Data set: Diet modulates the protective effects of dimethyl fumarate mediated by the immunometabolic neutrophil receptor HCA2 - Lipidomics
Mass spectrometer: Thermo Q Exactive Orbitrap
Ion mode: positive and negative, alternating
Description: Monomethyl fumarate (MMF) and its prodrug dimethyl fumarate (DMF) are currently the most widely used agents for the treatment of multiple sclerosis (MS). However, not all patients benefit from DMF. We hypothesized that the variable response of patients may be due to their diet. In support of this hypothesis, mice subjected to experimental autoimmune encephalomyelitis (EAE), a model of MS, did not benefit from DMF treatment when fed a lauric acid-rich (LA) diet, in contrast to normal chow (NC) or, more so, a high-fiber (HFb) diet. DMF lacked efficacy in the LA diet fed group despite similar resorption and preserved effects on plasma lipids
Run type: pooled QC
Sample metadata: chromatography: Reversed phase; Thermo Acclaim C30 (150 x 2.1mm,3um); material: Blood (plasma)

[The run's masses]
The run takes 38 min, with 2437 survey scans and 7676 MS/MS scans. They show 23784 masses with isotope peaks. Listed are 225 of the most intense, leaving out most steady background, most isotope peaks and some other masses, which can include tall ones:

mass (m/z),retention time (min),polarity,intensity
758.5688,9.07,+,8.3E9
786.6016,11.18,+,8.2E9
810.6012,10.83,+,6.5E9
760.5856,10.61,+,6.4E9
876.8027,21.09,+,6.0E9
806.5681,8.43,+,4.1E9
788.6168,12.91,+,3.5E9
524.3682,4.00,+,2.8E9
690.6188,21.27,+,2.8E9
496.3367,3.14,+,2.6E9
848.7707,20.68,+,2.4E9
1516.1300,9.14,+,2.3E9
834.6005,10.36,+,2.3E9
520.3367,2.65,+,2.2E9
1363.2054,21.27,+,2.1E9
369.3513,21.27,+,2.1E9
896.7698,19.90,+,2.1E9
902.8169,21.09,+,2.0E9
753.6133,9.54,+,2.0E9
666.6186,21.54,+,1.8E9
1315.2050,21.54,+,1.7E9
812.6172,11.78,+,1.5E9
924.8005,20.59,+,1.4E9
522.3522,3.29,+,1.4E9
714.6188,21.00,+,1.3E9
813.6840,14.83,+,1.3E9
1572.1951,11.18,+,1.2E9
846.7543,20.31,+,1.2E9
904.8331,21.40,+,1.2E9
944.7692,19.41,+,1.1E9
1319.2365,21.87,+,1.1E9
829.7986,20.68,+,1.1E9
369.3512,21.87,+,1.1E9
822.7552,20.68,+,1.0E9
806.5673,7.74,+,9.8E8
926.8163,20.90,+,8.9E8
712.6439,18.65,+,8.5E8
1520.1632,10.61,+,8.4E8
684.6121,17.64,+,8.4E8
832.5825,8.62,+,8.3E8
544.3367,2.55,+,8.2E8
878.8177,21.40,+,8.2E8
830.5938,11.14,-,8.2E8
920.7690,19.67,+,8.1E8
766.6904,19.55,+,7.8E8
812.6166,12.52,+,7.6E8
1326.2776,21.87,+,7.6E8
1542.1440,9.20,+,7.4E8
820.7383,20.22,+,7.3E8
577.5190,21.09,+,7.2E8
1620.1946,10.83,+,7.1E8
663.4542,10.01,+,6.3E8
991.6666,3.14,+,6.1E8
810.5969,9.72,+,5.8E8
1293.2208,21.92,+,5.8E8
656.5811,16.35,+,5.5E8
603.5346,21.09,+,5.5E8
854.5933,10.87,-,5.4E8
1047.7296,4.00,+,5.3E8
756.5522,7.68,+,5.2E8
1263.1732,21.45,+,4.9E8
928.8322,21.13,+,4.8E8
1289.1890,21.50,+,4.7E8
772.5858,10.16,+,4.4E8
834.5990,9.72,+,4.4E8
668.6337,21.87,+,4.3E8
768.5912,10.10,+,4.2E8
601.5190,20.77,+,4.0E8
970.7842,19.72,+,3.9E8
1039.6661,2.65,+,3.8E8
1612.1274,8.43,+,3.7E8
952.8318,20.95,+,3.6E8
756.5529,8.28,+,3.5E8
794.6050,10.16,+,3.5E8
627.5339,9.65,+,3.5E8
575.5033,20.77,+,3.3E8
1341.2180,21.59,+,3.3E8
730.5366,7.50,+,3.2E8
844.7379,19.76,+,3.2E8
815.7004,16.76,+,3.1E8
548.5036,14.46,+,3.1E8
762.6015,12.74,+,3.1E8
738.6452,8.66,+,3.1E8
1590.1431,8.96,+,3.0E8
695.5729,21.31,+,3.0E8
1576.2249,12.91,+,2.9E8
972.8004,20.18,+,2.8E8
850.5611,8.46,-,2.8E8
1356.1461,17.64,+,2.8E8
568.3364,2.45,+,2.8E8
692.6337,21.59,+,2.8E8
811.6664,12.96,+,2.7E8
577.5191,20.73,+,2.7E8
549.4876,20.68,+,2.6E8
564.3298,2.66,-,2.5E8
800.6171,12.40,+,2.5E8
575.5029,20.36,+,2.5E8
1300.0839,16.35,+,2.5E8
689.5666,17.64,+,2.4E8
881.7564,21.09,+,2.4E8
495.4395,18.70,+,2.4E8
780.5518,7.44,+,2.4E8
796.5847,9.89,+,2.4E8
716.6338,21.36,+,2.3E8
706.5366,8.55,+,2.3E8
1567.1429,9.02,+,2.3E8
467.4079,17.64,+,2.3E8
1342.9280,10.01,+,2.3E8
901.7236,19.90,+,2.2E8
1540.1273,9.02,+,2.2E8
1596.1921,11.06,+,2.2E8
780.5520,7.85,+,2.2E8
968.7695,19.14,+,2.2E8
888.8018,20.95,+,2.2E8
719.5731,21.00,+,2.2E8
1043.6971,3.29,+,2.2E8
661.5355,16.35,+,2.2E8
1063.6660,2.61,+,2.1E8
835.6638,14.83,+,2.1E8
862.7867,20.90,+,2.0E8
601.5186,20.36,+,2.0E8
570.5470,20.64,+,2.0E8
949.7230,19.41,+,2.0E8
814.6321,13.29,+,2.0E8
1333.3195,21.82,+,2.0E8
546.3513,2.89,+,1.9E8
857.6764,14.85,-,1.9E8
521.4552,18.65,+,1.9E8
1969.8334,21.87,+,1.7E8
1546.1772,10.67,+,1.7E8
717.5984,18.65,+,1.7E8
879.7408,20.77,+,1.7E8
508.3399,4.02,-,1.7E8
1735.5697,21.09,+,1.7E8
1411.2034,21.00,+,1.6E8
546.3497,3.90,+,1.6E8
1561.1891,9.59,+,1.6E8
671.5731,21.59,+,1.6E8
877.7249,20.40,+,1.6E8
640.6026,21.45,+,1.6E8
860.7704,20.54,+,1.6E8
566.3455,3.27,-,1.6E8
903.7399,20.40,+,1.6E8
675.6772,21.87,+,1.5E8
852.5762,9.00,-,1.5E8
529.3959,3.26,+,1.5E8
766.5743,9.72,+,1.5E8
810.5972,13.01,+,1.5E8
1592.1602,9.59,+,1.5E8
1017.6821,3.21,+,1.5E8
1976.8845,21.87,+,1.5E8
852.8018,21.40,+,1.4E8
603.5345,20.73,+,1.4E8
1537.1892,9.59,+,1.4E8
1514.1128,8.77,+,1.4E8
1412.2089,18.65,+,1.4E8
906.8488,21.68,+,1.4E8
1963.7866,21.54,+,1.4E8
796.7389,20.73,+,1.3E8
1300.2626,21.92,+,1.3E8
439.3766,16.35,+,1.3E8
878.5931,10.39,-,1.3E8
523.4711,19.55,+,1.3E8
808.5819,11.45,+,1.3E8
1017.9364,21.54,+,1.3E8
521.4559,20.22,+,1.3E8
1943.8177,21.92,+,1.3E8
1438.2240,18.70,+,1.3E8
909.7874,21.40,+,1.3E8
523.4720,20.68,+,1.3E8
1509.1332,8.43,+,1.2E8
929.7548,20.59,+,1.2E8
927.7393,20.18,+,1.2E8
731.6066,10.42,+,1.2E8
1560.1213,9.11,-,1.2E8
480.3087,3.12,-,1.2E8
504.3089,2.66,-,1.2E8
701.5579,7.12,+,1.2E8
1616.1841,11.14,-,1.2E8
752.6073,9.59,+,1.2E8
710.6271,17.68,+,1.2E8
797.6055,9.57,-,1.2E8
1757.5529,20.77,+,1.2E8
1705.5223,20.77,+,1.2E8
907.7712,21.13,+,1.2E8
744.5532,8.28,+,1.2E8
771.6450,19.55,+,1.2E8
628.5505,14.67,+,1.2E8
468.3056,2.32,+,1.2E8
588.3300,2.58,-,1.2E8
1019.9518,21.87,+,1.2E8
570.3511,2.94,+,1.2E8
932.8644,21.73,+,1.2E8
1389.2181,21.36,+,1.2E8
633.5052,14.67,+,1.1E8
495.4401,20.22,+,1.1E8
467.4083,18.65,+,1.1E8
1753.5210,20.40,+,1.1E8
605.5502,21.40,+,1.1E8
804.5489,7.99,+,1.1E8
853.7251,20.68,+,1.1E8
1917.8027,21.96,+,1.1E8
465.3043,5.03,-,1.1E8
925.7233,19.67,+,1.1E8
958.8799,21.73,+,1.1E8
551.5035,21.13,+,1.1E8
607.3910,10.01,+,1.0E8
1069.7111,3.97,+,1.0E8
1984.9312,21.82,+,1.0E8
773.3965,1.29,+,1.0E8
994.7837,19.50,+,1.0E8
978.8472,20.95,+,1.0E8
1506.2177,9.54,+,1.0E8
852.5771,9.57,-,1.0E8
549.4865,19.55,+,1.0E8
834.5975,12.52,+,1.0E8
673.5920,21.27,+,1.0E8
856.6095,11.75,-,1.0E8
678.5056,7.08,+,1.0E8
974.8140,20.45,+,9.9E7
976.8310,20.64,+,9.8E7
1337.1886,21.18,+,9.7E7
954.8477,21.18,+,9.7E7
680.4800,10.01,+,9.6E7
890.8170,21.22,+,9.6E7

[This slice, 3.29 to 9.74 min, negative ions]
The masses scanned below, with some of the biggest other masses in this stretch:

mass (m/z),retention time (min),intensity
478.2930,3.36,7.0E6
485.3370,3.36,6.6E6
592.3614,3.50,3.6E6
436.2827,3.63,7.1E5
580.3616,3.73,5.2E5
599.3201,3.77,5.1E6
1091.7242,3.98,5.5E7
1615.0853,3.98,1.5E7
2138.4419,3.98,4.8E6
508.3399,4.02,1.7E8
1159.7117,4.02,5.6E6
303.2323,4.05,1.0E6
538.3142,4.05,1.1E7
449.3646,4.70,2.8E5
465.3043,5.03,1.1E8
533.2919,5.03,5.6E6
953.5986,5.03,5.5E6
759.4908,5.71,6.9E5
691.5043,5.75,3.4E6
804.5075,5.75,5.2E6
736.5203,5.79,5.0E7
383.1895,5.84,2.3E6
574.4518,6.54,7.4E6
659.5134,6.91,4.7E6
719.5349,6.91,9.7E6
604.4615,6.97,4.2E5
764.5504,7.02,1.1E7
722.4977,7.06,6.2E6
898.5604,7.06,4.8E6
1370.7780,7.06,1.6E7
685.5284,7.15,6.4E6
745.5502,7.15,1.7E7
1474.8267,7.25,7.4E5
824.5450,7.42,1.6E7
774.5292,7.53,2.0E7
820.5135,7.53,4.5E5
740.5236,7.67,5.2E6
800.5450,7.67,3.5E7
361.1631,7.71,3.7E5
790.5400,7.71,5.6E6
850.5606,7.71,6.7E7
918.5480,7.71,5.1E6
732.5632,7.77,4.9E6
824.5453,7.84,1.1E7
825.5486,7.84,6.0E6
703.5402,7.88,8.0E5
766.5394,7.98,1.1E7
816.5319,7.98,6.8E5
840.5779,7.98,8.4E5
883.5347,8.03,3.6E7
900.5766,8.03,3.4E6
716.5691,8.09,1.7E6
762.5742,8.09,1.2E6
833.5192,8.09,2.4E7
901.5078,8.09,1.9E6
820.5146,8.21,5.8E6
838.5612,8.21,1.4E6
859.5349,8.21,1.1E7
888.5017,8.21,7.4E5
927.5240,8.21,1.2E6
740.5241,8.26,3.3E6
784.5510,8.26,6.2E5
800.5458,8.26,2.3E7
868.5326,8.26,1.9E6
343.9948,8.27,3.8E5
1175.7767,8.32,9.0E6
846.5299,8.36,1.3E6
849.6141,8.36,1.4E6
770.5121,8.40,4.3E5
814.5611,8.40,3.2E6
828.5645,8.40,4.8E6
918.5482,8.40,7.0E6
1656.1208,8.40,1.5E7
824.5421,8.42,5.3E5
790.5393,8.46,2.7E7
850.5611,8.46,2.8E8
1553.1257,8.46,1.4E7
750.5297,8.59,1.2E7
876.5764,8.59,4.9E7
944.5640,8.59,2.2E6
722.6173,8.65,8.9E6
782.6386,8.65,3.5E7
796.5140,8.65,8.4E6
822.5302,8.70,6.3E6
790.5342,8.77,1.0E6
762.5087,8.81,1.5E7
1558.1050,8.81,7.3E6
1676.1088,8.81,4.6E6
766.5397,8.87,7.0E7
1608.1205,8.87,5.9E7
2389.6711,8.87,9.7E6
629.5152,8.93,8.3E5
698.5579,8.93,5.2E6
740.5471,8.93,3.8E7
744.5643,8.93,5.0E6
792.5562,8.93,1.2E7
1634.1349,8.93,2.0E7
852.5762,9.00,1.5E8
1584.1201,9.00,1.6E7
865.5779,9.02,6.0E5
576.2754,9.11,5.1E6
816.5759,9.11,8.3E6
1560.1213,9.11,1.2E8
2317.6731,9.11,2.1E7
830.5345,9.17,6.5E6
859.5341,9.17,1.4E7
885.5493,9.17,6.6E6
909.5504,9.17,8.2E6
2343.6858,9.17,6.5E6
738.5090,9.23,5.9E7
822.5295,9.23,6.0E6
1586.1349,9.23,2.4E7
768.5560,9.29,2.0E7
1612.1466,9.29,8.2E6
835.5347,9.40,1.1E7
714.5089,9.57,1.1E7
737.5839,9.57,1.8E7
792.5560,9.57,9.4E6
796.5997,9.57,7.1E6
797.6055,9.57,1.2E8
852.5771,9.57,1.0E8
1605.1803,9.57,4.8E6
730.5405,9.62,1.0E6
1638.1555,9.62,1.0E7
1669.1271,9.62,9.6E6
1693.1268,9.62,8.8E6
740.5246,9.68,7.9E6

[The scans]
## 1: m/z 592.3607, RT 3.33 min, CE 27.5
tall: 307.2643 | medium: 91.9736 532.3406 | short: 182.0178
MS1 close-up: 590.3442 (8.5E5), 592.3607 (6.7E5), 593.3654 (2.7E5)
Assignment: Probably LPC 20:2, C28H54NO7P, as [M+HCOO]-. (p = 0.81).
Annotated peaks: 307.2643 = C20H35O2-; 532.3406 = C27H51NO7P- loss of C2H4O2

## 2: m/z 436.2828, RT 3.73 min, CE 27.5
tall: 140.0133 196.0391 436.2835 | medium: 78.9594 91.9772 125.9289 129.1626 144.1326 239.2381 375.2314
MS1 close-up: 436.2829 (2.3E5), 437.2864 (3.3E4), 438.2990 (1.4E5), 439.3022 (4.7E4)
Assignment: The ion is C21H43NO6P-. (p = 1.00). Class: Glycerophospholipids.
Annotated peaks: 78.9594 = O3P-; 196.0391 = C5H11NO5P-; 239.2381 = C16H31O-; 375.2314 = C19H36O5P- loss of C2H7NO; 436.2835 = precursor

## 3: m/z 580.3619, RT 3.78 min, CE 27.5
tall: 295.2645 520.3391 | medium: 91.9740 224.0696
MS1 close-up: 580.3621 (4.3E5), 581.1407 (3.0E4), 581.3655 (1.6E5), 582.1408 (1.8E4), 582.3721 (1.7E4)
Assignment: Tentatively the lipid LPC 19:1 (C27H54NO7P, [M+HCOO]-). (p = 0.66).
Annotated peaks: 224.0696 = C7H15NO5P-; 295.2645 = C19H35O2-; 520.3391 = C26H51NO7P- loss of C2H4O2

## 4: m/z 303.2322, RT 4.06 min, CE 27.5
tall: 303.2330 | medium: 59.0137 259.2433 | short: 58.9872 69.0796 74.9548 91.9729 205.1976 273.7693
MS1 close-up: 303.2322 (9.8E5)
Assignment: C20H31O2-; most likely C20H32O2 as [M-H]-. No structure assigned. (p = 0.94). Class: Fatty Acyls.
Annotated peaks: 59.0137 = C2H3O2-; 205.1976 = C15H25- loss of C5H6O2; 259.2433 = C19H31- loss of CO2; 303.2330 = precursor

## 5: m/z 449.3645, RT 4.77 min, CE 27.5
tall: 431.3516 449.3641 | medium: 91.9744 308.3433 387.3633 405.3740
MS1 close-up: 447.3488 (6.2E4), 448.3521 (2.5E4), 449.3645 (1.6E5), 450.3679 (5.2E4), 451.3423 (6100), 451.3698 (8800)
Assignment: The ion is C28H49O4-. (p = 0.99). Class: Fatty Acyls.
Annotated peaks: 387.3633 = C27H47O- loss of CH2O3; 405.3740 = C27H49O2- loss of CO2; 431.3516 = C28H47O3- loss of H2O; 449.3641 = precursor

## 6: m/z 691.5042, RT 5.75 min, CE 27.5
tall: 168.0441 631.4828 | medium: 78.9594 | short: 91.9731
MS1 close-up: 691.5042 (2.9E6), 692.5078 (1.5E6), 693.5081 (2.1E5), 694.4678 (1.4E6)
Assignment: SM 30:1;O2, C35H71N2O6P, [M+HCOO]-; sphingomyelin by its class-specific fragments.
Annotated peaks: 78.9594 = O3P-; 168.0441 = C4H11NO4P-; 631.4828 = C34H68N2O6P- loss of C2H4O2

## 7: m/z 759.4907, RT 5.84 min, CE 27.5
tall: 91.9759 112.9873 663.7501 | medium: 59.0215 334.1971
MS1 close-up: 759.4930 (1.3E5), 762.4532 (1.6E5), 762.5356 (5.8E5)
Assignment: Comes out with scan 6, and together they fit one molecule, C35H71N2O6P, as [M+HCOO]- there and [M+HCOO+HCOONa]- here. From this scan alone: Ranked ion formulas (unconfirmed): C40H71O13- 0.14.

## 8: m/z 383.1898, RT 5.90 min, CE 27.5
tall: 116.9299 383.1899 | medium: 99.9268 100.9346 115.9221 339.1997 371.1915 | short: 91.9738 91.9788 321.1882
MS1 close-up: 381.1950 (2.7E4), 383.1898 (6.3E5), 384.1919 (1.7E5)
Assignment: Probably not a sample metabolite as such: iron adduct ion, FeC16H38NO3Cl-. (p = 0.51)

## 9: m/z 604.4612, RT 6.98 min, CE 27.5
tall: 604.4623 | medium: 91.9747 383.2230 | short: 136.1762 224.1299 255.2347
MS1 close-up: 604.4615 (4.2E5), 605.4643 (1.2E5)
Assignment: Ranked ion formulas (unconfirmed): C36H62NO6- 0.15.

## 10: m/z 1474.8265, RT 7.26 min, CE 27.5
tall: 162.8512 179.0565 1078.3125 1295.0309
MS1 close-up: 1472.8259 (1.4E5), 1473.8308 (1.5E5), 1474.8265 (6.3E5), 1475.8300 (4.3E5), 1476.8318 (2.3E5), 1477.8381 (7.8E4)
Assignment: Best ion formula, uncertain: C69H124N3O30-. Much of the strong signal is not assigned to this ion.

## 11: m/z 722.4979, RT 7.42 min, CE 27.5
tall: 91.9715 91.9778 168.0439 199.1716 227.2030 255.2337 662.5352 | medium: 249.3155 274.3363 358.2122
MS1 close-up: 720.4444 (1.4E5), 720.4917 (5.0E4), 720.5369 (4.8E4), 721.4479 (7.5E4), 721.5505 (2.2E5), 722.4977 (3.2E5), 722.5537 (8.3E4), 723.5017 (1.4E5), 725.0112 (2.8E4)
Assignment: C37H73NO10P-; most likely C36H72NO8P as [M+HCOO]-. No structure assigned. (p = 0.89). Class: Glycerophospholipids.
Annotated peaks: 168.0439 = C4H11NO4P-; 199.1716 = C12H23O2-; 227.2030 = C14H27O2-; 255.2337 = C16H31O2-

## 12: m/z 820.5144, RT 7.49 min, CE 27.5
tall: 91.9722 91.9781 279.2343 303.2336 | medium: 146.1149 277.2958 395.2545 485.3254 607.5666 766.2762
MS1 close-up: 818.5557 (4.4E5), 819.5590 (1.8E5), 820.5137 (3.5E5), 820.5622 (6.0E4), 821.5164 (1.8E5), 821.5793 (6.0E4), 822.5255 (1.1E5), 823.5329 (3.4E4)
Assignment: Best ion formula, uncertain: C43H76NNaO10P-. This ion alone may not settle the call. (p = 0.86).
Annotated peaks: 279.2343 = C18H31O2-

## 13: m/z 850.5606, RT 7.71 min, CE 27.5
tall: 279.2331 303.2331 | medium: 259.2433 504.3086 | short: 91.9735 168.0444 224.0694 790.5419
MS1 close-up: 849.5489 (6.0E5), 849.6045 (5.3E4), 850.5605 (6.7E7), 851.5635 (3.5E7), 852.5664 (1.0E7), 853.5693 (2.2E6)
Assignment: [M+HCOO]- of PC 18:2_20:4, C46H80NO8P (rule-based lipid annotation).
Annotated peaks: 168.0444 = C4H11NO4P-; 224.0694 = C7H15NO5P-; 259.2433 = C19H31-; 279.2331 = C18H31O2-; 303.2331 = C20H31O2-; 790.5419 = C45H77NO8P- loss of C2H4O2

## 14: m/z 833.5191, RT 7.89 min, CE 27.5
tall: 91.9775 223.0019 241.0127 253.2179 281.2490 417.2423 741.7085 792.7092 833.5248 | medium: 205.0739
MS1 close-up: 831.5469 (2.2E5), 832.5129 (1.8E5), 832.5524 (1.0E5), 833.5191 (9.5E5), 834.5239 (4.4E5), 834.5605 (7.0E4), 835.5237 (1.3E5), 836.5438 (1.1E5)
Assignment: PI 16:1_18:1, C43H79O13P, [M-H]-; phosphatidylinositol by its class-specific fragments.
Annotated peaks: 205.0739 = C8H13O6-; 223.0019 = C6H8O7P-; 241.0127 = C6H10O8P-; 253.2179 = C16H29O2-; 281.2490 = C18H33O2-; 833.5248 = precursor

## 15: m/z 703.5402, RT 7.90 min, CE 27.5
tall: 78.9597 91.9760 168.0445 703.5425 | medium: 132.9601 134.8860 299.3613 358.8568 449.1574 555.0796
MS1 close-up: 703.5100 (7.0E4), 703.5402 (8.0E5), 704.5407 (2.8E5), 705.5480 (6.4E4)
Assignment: Best ion formula, uncertain: C38H76N2O7P-. This ion alone may not settle the call. (p = 0.83).
Annotated peaks: 78.9597 = O3P-; 168.0445 = C4H11NO4P-; 703.5425 = precursor

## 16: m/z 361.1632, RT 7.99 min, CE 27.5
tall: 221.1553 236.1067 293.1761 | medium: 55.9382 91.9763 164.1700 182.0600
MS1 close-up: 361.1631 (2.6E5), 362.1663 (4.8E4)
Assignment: C18H26NaO6-; most likely C17H26O4 as [M-H+HCOONa]-. No structure assigned. This ion alone may not settle the call. (p = 0.81).
Annotated peaks: 221.1553 = C14H21O2-

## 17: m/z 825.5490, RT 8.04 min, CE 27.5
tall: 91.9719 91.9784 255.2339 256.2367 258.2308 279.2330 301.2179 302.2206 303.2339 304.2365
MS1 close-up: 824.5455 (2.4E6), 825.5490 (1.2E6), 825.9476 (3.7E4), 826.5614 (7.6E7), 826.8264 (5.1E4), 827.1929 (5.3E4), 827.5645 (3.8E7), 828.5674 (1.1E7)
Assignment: Best ion formula, uncertain: C45H79NO10P-. The selected precursor is its M+1 isotope peak.

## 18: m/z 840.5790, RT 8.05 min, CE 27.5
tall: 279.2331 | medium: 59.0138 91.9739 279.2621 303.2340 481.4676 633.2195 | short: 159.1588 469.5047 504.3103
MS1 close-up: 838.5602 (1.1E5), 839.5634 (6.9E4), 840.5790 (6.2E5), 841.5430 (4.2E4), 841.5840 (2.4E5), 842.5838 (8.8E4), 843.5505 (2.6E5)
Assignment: C46H83NO10P-; most likely C45H82NO8P as [M+HCOO]-. No structure assigned. (p = 0.75). Class: Glycerophospholipids. This scan alone may not settle the call.
Annotated peaks: 59.0138 = C2H3O2-; 279.2331 = C18H31O2-; 303.2340 = C20H31O2-; 504.3103 = C25H47NO7P-

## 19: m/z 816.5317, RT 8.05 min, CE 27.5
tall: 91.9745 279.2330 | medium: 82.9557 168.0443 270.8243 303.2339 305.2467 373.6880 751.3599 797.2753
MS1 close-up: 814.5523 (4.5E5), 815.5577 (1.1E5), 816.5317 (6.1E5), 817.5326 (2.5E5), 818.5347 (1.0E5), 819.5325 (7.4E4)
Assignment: C44H80ClNO8P-; most likely C44H80NO8P as [M+Cl]-. No structure assigned. (p = 0.78).
Annotated peaks: 82.9557 = ClO3-; 279.2330 = C18H31O2-; 303.2339 = C20H31O2-

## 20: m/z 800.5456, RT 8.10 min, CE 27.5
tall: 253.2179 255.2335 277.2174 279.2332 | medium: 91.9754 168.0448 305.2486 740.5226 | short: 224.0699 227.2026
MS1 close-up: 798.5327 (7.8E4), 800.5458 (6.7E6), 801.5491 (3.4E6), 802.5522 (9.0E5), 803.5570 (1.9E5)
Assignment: phosphatidylcholine; PC 34:3; C42H78NO8P; [M+HCOO]-.
Annotated peaks: 224.0699 = C7H15NO5P-; 227.2026 = C14H27O2-; 253.2179 = C16H29O2-; 255.2335 = C16H31O2-; 277.2174 = C18H29O2-; 279.2332 = C18H31O2-; 305.2486 = C20H33O2-; 740.5226 = C41H75NO8P- loss of C2H4O2

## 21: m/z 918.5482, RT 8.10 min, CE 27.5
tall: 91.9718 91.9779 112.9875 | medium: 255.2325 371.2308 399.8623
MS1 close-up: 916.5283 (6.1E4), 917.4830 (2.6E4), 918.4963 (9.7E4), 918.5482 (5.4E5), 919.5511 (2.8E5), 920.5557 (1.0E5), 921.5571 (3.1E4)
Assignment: This mass peaks at the same time as that of scan 13, and together they fit one molecule, C46H80NO8P, as [M+HCOO]- there and [M+HCOO+HCOONa]- here. So this ion is probably C48H82NNaO12P-.
Annotated peaks: 112.9875 = C4HO4-; 255.2325 = C16H31O2-; 371.2308 = C16H35O9-

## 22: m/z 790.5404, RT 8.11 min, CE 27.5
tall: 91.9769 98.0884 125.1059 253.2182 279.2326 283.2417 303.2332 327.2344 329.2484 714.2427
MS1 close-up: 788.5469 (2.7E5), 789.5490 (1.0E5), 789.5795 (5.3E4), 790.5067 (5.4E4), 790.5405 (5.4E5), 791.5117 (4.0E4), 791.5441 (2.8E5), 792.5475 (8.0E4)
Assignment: C45H77NO8P-; most likely C45H78NO8P as [M-H]-. No structure assigned. (p = 0.90). Class: Glycerophospholipids.
Annotated peaks: 253.2182 = C16H29O2-; 279.2326 = C18H31O2-; 283.2417 = C21H31-; 303.2332 = C20H31O2-; 329.2484 = C22H33O2-
Candidates for C45H78NO8P [M-H]-, with the chance of each: PE-NMe2(20:4(8Z,11Z,14Z,17Z)/18:2(9Z,12Z)), CCC=CCC=CCC=CCC=CCCCCCCC(=O)OCC(COP(=O)(O)OCCN(C)C)OC(=O)CCCCCCCC=CCC=CCCCCC, p=0.21; PE-NMe2(18:2(9Z,12Z)/20:4(8Z,11Z,14Z,17Z)), CCC=CCC=CCC=CCC=CCCCCCCC(=O)OC(COC(=O)CCCCCCCC=CCC=CCCCCC)COP(=O)(O)OCCN(C)C, p=0.17; PE-NMe2(16:1(9Z)/22:5(7Z,10Z,13Z,16Z,19Z)), CCC=CCC=CCC=CCC=CCC=CCCCCCC(=O)OC(COC(=O)CCCCCCCC=CCCCCCC)COP(=O)(O)OCCN(C)C, p=0.05; PE-NMe2(22:5(7Z,10Z,13Z,16Z,19Z)/16:1(9Z)), CCC=CCC=CCC=CCC=CCC=CCCCCCC(=O)OCC(COP(=O)(O)OCCN(C)C)OC(=O)CCCCCCCC=CCCCCCC, p=0.04; not listed, p=0.53

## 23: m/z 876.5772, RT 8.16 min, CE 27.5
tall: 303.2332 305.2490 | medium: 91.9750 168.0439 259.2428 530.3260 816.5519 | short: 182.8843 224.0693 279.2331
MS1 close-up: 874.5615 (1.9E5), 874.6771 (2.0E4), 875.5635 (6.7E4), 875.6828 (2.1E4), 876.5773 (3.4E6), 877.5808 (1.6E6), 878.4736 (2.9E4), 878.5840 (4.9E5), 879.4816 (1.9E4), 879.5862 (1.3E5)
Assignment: Fragments are those of a phosphatidylcholine. Mass fits PC 20:3_20:4, C48H82NO8P, as [M+HCOO]-.
Annotated peaks: 168.0439 = C4H11NO4P-; 259.2428 = C19H31-; 279.2331 = C18H31O2-; 303.2332 = C20H31O2-; 305.2490 = C20H33O2-; 530.3260 = C27H49NO7P-; 816.5519 = C47H79NO8P- loss of C2H4O2

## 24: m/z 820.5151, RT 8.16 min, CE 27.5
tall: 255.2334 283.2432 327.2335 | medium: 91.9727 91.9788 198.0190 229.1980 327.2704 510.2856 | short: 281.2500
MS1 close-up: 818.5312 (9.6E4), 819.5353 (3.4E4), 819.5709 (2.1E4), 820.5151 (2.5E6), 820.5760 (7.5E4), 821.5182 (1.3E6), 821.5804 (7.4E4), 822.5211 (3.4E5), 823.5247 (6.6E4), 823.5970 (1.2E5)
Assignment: C45H75NO10P-; most likely C45H76NO10P as [M-H]-. No structure assigned. (p = 0.76). Class: Glycerophospholipids.
Annotated peaks: 229.1980 = C17H25-; 255.2334 = C16H31O2-; 281.2500 = C18H33O2-; 283.2432 = C21H31-; 327.2704 = C23H35O-

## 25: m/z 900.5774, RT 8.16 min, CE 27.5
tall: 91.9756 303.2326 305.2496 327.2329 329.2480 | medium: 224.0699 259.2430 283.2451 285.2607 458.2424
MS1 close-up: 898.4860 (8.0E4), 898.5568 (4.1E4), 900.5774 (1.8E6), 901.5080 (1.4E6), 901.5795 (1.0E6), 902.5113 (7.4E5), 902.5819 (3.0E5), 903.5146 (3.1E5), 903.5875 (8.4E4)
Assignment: Best ion formula, uncertain: C51H83NO10P-. (p = 0.66). Class: Glycerophospholipids.
Annotated peaks: 224.0699 = C7H15NO5P-; 259.2430 = C19H31-; 283.2451 = C21H31-; 285.2607 = C21H33-; 303.2326 = C20H31O2-; 305.2496 = C20H33O2-; 329.2480 = C22H33O2-

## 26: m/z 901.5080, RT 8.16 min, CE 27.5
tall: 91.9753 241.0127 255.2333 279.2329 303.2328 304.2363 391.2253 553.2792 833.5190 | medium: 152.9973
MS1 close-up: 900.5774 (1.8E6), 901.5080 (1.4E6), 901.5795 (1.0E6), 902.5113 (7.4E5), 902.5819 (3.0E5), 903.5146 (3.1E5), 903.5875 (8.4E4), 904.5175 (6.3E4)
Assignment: This mass peaks at the same time as that of scan 14, and the two masses fit one molecule, C43H79O13P, as [M-H]- there and [M-H+HCOONa]- here. Going by this scan only: Best ion formula, uncertain: C46H78O15P-. (p = 0.67).
Annotated peaks: 152.9973 = C3H6O5P-; 241.0127 = C6H10O8P-; 255.2333 = C16H31O2-; 279.2329 = C18H31O2-; 303.2328 = C20H31O2-; 391.2253 = C19H36O6P-; 553.2792 = C25H46O11P-

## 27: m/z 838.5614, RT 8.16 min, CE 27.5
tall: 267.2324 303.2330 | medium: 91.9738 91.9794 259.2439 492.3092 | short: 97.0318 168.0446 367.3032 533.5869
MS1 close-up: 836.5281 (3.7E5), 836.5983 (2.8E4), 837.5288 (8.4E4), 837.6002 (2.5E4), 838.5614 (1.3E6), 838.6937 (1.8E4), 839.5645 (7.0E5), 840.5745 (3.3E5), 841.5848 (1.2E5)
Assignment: C46H81NO10P-; most likely C45H80NO8P as [M+HCOO]-. No structure assigned. (p = 0.92). Class: Glycerophospholipids. This scan alone may not settle the call.
Annotated peaks: 259.2439 = C19H31-; 267.2324 = C17H31O2-; 303.2330 = C20H31O2-; 367.3032 = C26H39O-; 492.3092 = C24H47NO7P-

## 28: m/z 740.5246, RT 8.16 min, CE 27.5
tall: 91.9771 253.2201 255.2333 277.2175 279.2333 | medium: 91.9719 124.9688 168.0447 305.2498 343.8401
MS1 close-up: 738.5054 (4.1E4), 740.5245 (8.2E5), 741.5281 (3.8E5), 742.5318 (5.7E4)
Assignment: C41H75NO8P-; most likely C41H76NO8P as [M-H]-. No structure assigned. (p = 0.97). Class: Glycerophospholipids.
Annotated peaks: 253.2201 = C16H29O2-; 255.2333 = C16H31O2-; 277.2175 = C18H29O2-; 279.2333 = C18H31O2-; 305.2498 = C20H33O2-
Candidates for C41H76NO8P [M-H]-, with the chance of each: CCC=CCC=CCC=CCCCCCCCC(=O)OCC(COP(=O)(O)OCCN(C)C)OC(=O)CCCCCCCCCCCCCCC, p=0.13; CCC=CCC=CCC=CCCCCCCCC(=O)OC(COC(=O)CCCCCCCCCCCCCCC)COP(=O)(O)OCCN(C)C, p=0.06; not listed, p=0.81

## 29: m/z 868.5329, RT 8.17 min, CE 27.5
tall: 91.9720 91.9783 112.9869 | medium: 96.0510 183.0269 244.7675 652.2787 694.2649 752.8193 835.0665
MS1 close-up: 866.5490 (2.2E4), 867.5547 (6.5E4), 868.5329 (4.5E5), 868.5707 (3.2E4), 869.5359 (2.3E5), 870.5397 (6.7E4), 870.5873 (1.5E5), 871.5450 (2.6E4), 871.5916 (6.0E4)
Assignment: Elutes with scan 20, and the two masses fit one molecule, C42H78NO8P, as [M+HCOO]- there and [M+HCOO+HCOONa]- here. So this ion is probably C44H80NNaO12P-.

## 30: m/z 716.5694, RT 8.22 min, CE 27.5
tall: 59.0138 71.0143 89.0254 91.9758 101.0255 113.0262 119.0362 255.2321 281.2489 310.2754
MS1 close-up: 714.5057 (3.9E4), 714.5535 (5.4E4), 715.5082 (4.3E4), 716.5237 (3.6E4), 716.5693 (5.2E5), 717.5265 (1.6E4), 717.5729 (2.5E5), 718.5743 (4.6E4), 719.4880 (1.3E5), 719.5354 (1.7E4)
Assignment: Probably HexCer 34:0;O3, C40H79NO9, as [M-H]-. (p = 0.80).
Annotated peaks: 59.0138 = C2H3O2-; 71.0143 = C3H3O2-; 89.0254 = C3H5O3-; 101.0255 = C4H5O3-; 113.0262 = C5H5O3-; 119.0362 = C4H7O4-; 255.2321 = C16H31O2-; 281.2489 = C18H33O2-; 310.2754 = C19H36NO2-

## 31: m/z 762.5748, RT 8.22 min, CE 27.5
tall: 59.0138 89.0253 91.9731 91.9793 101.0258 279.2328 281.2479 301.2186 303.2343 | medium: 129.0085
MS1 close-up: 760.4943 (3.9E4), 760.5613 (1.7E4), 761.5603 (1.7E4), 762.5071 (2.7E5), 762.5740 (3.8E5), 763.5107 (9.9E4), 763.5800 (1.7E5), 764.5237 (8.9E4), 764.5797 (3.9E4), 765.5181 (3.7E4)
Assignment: Elutes with scan 30, and the two masses fit one molecule, C40H79NO9, as [M-H]- there and [M+HCOO]- here. So this ion is probably C41H80NO11-.
Annotated peaks: 59.0138 = C2H3O2-; 89.0253 = C3H5O3-; 101.0258 = C4H5O3-; 279.2328 = C18H31O2-; 281.2479 = C18H33O2-; 301.2186 = C20H29O2-; 303.2343 = C20H31O2-

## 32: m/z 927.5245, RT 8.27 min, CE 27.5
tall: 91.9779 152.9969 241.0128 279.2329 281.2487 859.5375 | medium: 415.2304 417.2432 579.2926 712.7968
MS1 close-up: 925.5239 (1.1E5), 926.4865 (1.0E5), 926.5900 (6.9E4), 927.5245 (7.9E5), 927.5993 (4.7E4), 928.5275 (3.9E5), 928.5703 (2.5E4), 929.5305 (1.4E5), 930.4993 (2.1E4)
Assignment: Tentatively the lipid PI 38:6 (C47H79O13P, [M+HCOO]-). (p = 0.63).
Annotated peaks: 152.9969 = C3H6O5P-; 241.0128 = C6H10O8P-; 279.2329 = C18H31O2-; 281.2487 = C18H33O2-; 579.2926 = C27H48O11P-

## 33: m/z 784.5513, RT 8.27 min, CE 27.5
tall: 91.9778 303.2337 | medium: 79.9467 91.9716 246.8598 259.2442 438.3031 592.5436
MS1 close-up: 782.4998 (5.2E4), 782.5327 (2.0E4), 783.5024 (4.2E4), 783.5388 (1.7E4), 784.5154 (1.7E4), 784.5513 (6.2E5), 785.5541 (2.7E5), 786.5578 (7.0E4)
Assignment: Tentatively the lipid PC O-34:4 (C42H78NO7P, [M+HCOO]-). (p = 0.62).
Annotated peaks: 259.2442 = C19H31-; 303.2337 = C20H31O2-; 438.3031 = C21H45NO6P-

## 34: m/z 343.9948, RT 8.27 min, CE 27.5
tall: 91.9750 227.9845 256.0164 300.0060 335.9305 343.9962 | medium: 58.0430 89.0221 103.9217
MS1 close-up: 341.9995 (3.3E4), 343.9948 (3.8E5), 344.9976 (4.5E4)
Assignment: Mass differences fit CO2 to 300.0060.

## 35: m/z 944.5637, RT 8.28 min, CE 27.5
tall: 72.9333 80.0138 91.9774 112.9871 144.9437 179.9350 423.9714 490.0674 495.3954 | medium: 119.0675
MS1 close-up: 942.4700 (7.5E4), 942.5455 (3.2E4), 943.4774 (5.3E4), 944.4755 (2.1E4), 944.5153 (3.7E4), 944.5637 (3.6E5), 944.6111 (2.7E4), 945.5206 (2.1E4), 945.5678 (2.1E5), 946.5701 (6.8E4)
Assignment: Comes out with scan 23, and the two masses fit one molecule, C48H82NO8P, as [M+HCOO]- there and [M+HCOO+HCOONa]- here. That would make the ion C50H84NNaO12P-.

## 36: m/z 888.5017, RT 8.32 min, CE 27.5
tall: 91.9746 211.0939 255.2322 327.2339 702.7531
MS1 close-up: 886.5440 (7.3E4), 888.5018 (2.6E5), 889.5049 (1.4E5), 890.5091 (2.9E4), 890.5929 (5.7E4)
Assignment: Elutes with scan 24, and the two masses fit one molecule, C45H76NO10P, as [M-H]- there and [M-H+HCOONa]- here. So this ion is probably C46H76NNaO12P-.
Annotated peaks: 255.2322 = C16H31O2-

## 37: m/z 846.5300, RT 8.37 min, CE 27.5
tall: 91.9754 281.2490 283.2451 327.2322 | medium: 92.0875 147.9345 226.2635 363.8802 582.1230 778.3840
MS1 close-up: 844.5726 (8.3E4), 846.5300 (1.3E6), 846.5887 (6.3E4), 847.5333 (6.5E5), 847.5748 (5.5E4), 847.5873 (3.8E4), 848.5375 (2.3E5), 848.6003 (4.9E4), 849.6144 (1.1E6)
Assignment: Probably PC 38:8, C46H76NO8P, as [M+HCOO]-. (p = 0.77).
Annotated peaks: 281.2490 = C18H33O2-; 283.2451 = C21H31-

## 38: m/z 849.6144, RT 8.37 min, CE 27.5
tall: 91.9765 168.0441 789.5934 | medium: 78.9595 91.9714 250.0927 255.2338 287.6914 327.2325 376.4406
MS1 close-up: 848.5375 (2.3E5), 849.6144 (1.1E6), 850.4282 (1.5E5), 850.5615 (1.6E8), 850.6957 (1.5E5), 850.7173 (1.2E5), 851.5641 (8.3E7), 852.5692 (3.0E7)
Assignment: Tentatively the lipid SM 42:6;O2 (C47H85N2O6P, [M+HCOO]-). (p = 0.70).
Annotated peaks: 78.9595 = O3P-; 168.0441 = C4H11NO4P-; 255.2338 = C16H31O2-; 789.5934 = C46H82N2O6P- loss of C2H4O2

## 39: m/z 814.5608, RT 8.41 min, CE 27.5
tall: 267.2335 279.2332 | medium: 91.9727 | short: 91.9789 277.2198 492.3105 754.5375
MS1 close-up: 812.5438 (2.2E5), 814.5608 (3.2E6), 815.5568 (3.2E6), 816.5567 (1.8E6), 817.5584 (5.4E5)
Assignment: The fragments point to phosphatidylcholine: PC 17:1_18:2, C43H80NO8P, [M+HCOO]-.
Annotated peaks: 267.2335 = C17H31O2-; 279.2332 = C18H31O2-; 754.5375 = C42H77NO8P- loss of C2H4O2

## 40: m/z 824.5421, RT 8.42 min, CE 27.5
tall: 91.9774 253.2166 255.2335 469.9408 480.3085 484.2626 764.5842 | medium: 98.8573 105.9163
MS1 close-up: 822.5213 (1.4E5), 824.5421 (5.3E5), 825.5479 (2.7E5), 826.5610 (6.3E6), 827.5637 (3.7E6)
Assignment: Tentatively the lipid PC 36:5 (C44H78NO8P, [M+HCOO]-). (p = 0.59).
Annotated peaks: 253.2166 = C16H29O2-; 255.2335 = C16H31O2-; 480.3085 = C23H47NO7P-

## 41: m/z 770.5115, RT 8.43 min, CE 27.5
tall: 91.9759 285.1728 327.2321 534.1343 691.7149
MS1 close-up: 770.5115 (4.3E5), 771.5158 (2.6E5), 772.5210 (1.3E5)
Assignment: Best ion formula, uncertain: C45H73NO7P-. This scan alone may not settle the call.

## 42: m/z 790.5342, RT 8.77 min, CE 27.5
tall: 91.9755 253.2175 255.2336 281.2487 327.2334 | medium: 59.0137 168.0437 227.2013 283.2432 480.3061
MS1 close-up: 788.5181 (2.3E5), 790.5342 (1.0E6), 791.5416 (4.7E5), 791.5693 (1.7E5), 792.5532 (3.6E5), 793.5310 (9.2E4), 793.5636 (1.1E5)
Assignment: C45H77NO8P-; most likely C45H78NO8P as [M-H]-. No structure assigned. (p = 0.90). Class: Glycerophospholipids. This scan alone may not settle the call.
Annotated peaks: 59.0137 = C2H3O2-; 168.0437 = C4H11NO4P-; 227.2013 = C14H27O2-; 253.2175 = C16H29O2-; 255.2336 = C16H31O2-; 281.2487 = C18H33O2-; 283.2432 = C21H31-
Candidates for C45H78NO8P [M-H]-, with the chance of each: PE-NMe2(16:0/22:6(4Z,7Z,10Z,13Z,16Z,19Z)), CCC=CCC=CCC=CCC=CCC=CCC=CCCC(=O)OC(COC(=O)CCCCCCCCCCCCCCC)COP(=O)(O)OCCN(C)C, p=0.20; PE-NMe2(22:6(4Z,7Z,10Z,13Z,16Z,19Z)/16:0), CCC=CCC=CCC=CCC=CCC=CCC=CCCC(=O)OCC(COP(=O)(O)OCCN(C)C)OC(=O)CCCCCCCCCCCCCCC, p=0.15; not listed, p=0.65

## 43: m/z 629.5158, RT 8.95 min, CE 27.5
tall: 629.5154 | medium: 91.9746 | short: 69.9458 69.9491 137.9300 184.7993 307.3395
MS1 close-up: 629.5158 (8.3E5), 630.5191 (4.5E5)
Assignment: Reads as inorganic or metal-containing ion. (p = 0.65)

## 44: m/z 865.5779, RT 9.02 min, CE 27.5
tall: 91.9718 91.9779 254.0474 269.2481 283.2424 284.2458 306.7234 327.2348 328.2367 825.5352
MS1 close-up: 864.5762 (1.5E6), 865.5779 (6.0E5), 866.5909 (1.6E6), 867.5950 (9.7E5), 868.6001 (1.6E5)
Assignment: The ion is C48H83NO10P-. The selected precursor is its M+1 isotope peak.

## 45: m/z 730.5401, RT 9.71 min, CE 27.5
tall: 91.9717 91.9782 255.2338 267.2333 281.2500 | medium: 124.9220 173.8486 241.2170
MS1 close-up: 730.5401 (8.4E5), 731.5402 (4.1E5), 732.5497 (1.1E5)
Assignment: C40H77NO8P-; most likely C40H78NO8P as [M-H]-. No structure assigned. (p = 0.90). Class: Glycerophospholipids.
Annotated peaks: 241.2170 = C15H29O2-; 255.2338 = C16H31O2-; 267.2333 = C17H31O2-; 281.2500 = C18H33O2-

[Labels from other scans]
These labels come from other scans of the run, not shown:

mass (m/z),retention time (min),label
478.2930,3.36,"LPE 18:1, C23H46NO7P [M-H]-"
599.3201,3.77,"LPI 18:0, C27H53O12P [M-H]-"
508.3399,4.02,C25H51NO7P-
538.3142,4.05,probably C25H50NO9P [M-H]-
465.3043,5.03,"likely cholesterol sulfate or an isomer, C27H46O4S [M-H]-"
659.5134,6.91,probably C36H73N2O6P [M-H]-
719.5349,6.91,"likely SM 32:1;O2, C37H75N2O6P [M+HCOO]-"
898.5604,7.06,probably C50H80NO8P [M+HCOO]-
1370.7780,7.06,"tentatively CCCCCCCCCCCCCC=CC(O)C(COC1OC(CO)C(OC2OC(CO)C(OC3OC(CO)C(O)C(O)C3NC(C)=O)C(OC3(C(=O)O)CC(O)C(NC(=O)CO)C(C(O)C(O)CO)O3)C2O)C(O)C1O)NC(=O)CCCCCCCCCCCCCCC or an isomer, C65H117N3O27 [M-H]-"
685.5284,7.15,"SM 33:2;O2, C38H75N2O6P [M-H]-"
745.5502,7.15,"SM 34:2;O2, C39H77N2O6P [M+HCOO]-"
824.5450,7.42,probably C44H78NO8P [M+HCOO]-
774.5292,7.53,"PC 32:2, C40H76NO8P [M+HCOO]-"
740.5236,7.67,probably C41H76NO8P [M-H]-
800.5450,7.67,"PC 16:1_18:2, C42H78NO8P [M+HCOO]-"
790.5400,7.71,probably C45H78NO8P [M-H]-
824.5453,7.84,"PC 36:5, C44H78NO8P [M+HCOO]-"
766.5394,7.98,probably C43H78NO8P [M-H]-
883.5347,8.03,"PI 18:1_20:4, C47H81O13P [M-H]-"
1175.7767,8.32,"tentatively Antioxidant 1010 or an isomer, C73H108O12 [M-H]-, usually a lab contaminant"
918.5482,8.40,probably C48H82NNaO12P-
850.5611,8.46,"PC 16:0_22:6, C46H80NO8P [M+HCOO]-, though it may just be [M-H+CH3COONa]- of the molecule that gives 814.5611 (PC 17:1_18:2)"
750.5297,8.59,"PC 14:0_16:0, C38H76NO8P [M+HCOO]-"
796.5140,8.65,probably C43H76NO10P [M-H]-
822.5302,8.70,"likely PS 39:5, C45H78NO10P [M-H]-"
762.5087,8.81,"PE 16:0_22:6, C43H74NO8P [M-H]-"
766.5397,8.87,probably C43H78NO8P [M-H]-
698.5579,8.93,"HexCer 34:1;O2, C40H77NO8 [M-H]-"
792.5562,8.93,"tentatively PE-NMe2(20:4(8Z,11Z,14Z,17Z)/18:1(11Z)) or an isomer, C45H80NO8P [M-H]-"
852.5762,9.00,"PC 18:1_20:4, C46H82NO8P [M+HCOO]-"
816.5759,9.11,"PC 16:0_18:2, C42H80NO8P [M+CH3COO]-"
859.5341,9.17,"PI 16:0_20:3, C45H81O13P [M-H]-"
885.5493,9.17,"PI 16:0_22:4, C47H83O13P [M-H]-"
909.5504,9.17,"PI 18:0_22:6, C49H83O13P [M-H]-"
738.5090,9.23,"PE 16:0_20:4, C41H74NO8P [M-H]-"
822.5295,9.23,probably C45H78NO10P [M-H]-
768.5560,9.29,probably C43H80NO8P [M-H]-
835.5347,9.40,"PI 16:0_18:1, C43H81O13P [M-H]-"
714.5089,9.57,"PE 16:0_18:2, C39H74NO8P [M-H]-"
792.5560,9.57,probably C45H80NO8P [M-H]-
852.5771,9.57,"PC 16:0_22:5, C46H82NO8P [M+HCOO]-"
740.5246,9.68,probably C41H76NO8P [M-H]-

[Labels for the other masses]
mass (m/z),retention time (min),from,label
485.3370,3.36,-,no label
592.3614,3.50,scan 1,"likely LPC 20:2, C28H54NO7P [M+HCOO]-"
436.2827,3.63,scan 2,C21H43NO6P-
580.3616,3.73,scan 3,"tentatively LPC 19:1, C27H54NO7P [M+HCOO]-"
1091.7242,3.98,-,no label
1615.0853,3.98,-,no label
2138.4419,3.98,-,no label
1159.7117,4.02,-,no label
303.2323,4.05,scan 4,probably C20H32O2 [M-H]-
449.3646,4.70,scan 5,C28H49O4-
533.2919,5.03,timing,probably [M-H+HCOONa]- of the molecule that gives 465.3043 (likely cholesterol sulfate or an isomer)
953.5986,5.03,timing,probably [2M+Na-2H]- of the molecule that gives 465.3043 (likely cholesterol sulfate or an isomer)
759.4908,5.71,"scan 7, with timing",probably [M+HCOO+HCOONa]- of the molecule that gives 691.5043 (SM 30:1;O2)
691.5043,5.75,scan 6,"SM 30:1;O2, C35H71N2O6P [M+HCOO]-"
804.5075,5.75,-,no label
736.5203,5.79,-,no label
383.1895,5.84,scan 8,probably an iron adduct ion
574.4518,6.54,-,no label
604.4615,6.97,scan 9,no label
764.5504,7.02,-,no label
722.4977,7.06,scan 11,probably C36H72NO8P [M+HCOO]-
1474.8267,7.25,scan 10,tentatively C69H124N3O30- (the spectrum may be mixed)
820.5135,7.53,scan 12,tentatively C43H76NNaO10P-
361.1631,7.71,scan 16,probably C17H26O4 [M-H+HCOONa]-
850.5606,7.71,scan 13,"PC 18:2_20:4, C46H80NO8P [M+HCOO]-"
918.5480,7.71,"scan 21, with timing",probably [M+HCOO+HCOONa]- of the molecule that gives 850.5606 (PC 18:2_20:4)
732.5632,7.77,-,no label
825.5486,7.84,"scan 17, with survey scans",probably an isotope peak of 824.5453
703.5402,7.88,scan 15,tentatively C38H76N2O7P-
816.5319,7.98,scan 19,probably C44H80NO8P [M+Cl]-
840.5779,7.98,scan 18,probably C45H82NO8P [M+HCOO]-
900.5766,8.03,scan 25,tentatively C51H83NO10P-
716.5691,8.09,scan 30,"likely HexCer 34:0;O3, C40H79NO9 [M-H]-"
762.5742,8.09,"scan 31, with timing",probably [M+HCOO]- of the molecule that gives 716.5691 (likely HexCer 34:0;O3)
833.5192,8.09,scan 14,"PI 16:1_18:1, C43H79O13P [M-H]-"
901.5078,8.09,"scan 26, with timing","tentatively C46H78O15P-, though it may just be [M-H+HCOONa]- of the molecule that gives 833.5192 (PI 16:1_18:1)"
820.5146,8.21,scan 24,probably C45H76NO10P [M-H]-
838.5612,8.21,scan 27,probably C45H80NO8P [M+HCOO]-
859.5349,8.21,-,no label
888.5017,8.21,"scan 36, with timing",probably [M-H+HCOONa]- of the molecule that gives 820.5146 (C45H76NO10P)
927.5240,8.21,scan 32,"tentatively PI 38:6, C47H79O13P [M+HCOO]-"
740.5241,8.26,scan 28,probably C41H76NO8P [M-H]-
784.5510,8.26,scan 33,"tentatively PC O-34:4, C42H78NO7P [M+HCOO]-"
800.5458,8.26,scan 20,"PC 34:3, C42H78NO8P [M+HCOO]-"
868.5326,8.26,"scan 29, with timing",probably [M+HCOO+HCOONa]- of the molecule that gives 800.5458 (PC 34:3)
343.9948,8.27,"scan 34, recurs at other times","no label (perhaps background, or a peak's tail)"
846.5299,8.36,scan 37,"likely PC 38:8, C46H76NO8P [M+HCOO]-"
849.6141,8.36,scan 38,"tentatively SM 42:6;O2, C47H85N2O6P [M+HCOO]-"
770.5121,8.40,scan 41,tentatively C45H73NO7P-
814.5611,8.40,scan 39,"PC 17:1_18:2, C43H80NO8P [M+HCOO]-"
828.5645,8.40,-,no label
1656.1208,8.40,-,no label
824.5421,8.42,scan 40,"tentatively PC 36:5, C44H78NO8P [M+HCOO]-"
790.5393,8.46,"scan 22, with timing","probably C45H78NO8P [M-H]-, though it may just be [M+Na-2H]- of the molecule that gives 814.5611 (PC 17:1_18:2)"
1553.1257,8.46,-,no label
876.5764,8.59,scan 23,"PC 20:3_20:4, C48H82NO8P [M+HCOO]-"
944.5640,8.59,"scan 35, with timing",probably [M+HCOO+HCOONa]- of the molecule that gives 876.5764 (PC 20:3_20:4)
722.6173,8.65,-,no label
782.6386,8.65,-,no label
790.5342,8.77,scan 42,probably C45H78NO8P [M-H]-
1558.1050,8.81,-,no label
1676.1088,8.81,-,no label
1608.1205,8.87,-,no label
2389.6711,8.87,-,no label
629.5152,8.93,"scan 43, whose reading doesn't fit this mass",no label
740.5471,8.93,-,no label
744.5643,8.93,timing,probably [M+HCOO]- of the molecule that gives 698.5579 (HexCer 34:1;O2)
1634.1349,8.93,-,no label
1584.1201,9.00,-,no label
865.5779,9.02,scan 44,perhaps an isotope peak of C48H83NO10P-
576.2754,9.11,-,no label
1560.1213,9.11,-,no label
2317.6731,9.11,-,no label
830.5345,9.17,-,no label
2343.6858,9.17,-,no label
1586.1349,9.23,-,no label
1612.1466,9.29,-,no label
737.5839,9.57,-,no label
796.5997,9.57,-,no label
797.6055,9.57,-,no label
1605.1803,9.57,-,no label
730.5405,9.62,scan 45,probably C40H78NO8P [M-H]-
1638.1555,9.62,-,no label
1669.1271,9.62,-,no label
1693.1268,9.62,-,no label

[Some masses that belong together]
- At 5.03 min, 3 masses probably come from one molecule, likely cholesterol sulfate or an isomer (C27H46O4S): 465.3043 [M-H]-, 533.2919 [M-H+HCOONa]- and 953.5986 [2M+Na-2H]-.
- At 5.75 min, 2 masses probably come from one molecule, SM 30:1;O2 (C35H71N2O6P): 691.5043 [M+HCOO]- and 759.4908 [M+HCOO+HCOONa]-.
- At 7.71 min, 2 masses probably come from one molecule, PC 18:2_20:4 (C46H80NO8P): 850.5606 [M+HCOO]- and 918.5480 [M+HCOO+HCOONa]-.
- At 8.09 min, 2 masses probably come from one molecule, likely HexCer 34:0;O3 (C40H79NO9): 716.5691 [M-H]- and 762.5742 [M+HCOO]-.
- At 8.21 min, 2 masses probably come from one molecule, C45H76NO10P: 820.5146 [M-H]- and 888.5017 [M-H+HCOONa]-.
- At 8.26 min, 2 masses probably come from one molecule, PC 34:3 (C42H78NO8P): 800.5458 [M+HCOO]- and 868.5326 [M+HCOO+HCOONa]-.
- At 8.59 min, 2 masses probably come from one molecule, PC 20:3_20:4 (C48H82NO8P): 876.5764 [M+HCOO]- and 944.5640 [M+HCOO+HCOONa]-.
- At 8.93 min, 2 masses probably come from one molecule, HexCer 34:1;O2 (C40H77NO8): 698.5579 [M-H]- and 744.5643 [M+HCOO]-.